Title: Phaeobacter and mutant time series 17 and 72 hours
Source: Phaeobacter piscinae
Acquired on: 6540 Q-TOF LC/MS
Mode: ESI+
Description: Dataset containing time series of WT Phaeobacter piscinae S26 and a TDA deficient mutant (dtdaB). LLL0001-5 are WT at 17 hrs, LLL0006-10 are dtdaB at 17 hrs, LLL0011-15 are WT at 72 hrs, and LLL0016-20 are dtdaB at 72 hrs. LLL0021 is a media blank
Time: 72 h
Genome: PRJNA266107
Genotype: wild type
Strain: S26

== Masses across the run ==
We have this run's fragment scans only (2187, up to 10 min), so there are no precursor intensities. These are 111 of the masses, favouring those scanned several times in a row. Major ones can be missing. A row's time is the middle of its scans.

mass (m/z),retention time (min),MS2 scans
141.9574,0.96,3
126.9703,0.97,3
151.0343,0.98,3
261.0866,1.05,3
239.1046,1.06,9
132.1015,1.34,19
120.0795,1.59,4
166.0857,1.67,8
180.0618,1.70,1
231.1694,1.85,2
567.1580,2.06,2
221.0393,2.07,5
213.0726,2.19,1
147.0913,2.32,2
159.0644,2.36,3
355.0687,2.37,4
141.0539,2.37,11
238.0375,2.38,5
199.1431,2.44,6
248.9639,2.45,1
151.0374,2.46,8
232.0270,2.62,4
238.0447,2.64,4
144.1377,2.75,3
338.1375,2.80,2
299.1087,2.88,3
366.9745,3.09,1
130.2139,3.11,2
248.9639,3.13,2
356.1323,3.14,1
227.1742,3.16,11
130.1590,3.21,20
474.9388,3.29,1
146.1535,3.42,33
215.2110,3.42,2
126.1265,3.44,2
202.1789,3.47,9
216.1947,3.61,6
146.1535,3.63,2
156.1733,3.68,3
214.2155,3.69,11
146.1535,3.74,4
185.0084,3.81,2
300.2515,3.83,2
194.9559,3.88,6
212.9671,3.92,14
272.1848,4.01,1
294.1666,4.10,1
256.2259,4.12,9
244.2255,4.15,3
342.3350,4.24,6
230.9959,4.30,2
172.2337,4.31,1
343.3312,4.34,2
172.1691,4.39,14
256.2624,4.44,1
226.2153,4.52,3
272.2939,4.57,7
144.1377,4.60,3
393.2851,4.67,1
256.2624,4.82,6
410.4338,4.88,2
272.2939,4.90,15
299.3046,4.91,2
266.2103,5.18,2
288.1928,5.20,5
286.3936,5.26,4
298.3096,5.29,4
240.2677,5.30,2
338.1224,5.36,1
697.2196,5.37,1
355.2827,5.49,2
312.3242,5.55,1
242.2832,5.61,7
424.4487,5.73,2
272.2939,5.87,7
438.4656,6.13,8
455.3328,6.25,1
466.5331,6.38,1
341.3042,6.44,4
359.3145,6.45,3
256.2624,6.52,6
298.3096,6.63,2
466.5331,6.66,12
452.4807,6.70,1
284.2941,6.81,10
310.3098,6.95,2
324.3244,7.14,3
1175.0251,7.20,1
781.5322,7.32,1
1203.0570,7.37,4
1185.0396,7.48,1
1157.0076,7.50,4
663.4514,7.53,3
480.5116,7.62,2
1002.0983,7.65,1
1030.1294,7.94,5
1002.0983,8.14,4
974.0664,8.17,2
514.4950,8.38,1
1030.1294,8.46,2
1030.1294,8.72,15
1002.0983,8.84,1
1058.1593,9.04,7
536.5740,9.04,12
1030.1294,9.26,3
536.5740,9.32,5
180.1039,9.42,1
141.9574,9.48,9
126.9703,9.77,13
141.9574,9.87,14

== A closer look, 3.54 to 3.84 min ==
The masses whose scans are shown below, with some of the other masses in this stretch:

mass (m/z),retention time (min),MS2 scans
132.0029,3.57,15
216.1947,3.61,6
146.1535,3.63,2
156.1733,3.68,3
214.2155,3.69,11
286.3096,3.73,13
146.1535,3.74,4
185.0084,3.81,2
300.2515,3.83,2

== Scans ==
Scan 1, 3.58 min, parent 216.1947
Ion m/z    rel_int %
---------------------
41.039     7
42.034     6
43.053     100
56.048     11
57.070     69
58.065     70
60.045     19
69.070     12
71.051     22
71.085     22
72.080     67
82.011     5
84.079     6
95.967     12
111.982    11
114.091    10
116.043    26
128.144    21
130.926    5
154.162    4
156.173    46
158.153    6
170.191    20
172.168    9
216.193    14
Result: Peaks explained: 58.065 C3H8N+, 57.070 C4H9+, 43.053 C3H7+. C12H26NO2+; most likely C12H25NO2 as [M+H]+. No structure assigned.

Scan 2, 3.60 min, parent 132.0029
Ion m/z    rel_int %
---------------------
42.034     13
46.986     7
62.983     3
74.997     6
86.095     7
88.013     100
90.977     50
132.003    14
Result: Likely inorganic or metal-containing ion. This scan alone may not settle the call.

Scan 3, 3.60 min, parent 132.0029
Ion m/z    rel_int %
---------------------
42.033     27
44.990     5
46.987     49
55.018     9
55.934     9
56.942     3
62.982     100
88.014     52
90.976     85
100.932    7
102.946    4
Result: Likely inorganic or metal-containing ion.

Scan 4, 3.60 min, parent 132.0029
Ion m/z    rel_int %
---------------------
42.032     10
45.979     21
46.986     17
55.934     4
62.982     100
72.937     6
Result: Likely inorganic or metal-containing ion.

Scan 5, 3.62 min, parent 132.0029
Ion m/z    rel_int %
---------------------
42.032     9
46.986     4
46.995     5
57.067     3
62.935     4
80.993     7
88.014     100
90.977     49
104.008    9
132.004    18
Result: Likely inorganic or metal-containing ion. This scan alone may not settle the call.

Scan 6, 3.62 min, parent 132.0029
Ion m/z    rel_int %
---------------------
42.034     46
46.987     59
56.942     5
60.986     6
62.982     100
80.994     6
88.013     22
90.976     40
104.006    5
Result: Likely inorganic or metal-containing ion.

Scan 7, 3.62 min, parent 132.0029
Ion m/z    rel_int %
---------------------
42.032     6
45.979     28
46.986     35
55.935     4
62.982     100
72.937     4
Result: Likely inorganic or metal-containing ion.

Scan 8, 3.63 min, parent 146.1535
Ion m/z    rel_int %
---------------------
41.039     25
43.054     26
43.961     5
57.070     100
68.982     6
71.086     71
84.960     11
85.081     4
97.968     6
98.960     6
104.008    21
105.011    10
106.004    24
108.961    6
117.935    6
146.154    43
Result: Ion formula C8H20NO+; adduct and structure open. This scan alone may not settle the call.

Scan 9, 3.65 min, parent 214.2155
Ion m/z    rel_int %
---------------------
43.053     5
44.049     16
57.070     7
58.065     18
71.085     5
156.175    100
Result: Assigned ions: 156.175 C10H22N+, 58.065 C3H8N+, 57.070 C4H9+, 44.049 C2H6N+. [M+H]+ of C13H27NO, probably 4-(octylamino)pentan-2-one, CCCCCCCCNC(C)CC(C)=O. Likely class: Organooxygen compounds.
Possible structures for C13H27NO [M+H]+ (probability):
4-(octylamino)pentan-2-one, CCCCCCCCNC(C)CC(C)=O (0.77)
other (0.23)

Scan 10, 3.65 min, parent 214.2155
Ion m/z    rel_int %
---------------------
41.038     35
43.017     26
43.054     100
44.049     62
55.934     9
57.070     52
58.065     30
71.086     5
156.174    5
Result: Peaks explained: 58.065 C3H8N+, 57.070 C4H9+, 44.049 C2H6N+, 43.054 C3H7+, 43.017 C2H3O+, 41.038 C3H5+. C13H28NO+; most likely C13H27NO as [M+H]+. No structure assigned.
Possible structures for C13H27NO [M+H]+ (probability):
4-(octylamino)pentan-2-one, CCCCCCCCNC(C)CC(C)=O (0.33)
other (0.67)

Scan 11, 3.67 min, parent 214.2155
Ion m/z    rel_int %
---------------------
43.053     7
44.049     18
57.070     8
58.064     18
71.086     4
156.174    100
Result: Assigned product ions: 156.174 C10H22N+, 58.064 C3H8N+. [M+H]+ of C13H27NO, probably 4-(octylamino)pentan-2-one, CCCCCCCCNC(C)CC(C)=O. Likely class: Organooxygen compounds.
Possible structures for C13H27NO [M+H]+ (probability):
4-(octylamino)pentan-2-one, CCCCCCCCNC(C)CC(C)=O (0.77)
other (0.23)

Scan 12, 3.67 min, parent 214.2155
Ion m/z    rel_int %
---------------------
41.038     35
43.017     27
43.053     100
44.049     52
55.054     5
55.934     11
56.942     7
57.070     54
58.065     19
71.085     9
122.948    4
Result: Assigned product ions: 58.065 C3H8N+, 57.070 C4H9+, 44.049 C2H6N+, 43.053 C3H7+, 43.017 C2H3O+, 41.038 C3H5+. C13H28NO+; most likely C13H27NO as [M+H]+. No structure assigned.
Possible structures for C13H27NO [M+H]+ (probability):
4-(octylamino)pentan-2-one, CCCCCCCCNC(C)CC(C)=O (0.33)
other (0.67)

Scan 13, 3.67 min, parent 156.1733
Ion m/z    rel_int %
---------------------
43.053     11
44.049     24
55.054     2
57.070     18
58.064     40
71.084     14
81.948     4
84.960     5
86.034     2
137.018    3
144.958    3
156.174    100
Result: Ion formula C10H22N+; adduct and structure open. May be an in-source fragment.

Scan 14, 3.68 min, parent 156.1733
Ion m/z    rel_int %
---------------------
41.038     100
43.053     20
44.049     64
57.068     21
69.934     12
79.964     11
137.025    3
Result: Fragment formulas: 44.049 C2H6N+, 43.053 C3H7+, 41.038 C3H5+. Best ion formula, uncertain: C10H22N+. May be an in-source fragment.

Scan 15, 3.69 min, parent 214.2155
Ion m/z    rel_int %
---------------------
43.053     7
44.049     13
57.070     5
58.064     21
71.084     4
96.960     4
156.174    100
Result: Peaks explained: 156.174 C10H22N+, 58.064 C3H8N+. [M+H]+ of C13H27NO, probably 4-(octylamino)pentan-2-one, CCCCCCCCNC(C)CC(C)=O.
Possible structures for C13H27NO [M+H]+ (probability):
4-(octylamino)pentan-2-one, CCCCCCCCNC(C)CC(C)=O (0.77)
other (0.23)

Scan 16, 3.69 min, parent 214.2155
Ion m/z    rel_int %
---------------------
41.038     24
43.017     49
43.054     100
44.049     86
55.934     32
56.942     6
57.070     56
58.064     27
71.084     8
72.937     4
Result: Fragment formulas: 58.064 C3H8N+, 57.070 C4H9+, 44.049 C2H6N+, 43.054 C3H7+, 43.017 C2H3O+, 41.038 C3H5+. C13H28NO+; most likely C13H27NO as [M+H]+. No structure assigned.
Possible structures for C13H27NO [M+H]+ (probability):
4-(octylamino)pentan-2-one, CCCCCCCCNC(C)CC(C)=O (0.33)
other (0.67)

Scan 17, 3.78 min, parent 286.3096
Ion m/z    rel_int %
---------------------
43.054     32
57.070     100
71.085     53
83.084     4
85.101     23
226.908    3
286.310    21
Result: Assigned product ions: 71.085 C5H11+, 57.070 C4H9+, 43.054 C3H7+. Ion formula C18H40NO+; adduct and structure open.

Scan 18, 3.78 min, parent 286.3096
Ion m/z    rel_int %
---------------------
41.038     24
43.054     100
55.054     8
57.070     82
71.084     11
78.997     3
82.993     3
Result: Ion formula C18H40NO+; adduct and structure open.

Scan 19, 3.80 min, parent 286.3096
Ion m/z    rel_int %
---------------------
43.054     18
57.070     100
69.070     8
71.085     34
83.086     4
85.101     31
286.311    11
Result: Fragment formulas: 85.101 C6H13+, 71.085 C5H11+, 57.070 C4H9+. Ion formula C18H40NO+; adduct and structure open.

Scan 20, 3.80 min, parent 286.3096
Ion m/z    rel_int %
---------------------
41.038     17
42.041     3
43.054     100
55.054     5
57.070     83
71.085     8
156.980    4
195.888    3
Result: Fragment formulas: 57.070 C4H9+, 43.054 C3H7+. Ion formula C18H40NO+; adduct and structure open.

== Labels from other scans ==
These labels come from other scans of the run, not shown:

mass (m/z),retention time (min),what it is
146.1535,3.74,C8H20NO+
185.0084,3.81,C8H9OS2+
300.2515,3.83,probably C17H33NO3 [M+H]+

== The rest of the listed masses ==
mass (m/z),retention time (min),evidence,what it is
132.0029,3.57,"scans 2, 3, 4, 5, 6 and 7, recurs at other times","probably an inorganic or metal-containing ion (perhaps background, or a peak's tail)"
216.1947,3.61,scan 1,probably C12H25NO2 [M+H]+
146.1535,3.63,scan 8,probably C8H20NO+
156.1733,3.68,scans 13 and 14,C10H22N+
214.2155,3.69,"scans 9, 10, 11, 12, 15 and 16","likely 4-(octylamino)pentan-2-one, C13H27NO [M+H]+"
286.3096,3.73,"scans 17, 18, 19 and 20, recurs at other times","C18H40NO+ (perhaps background, or a peak's tail)"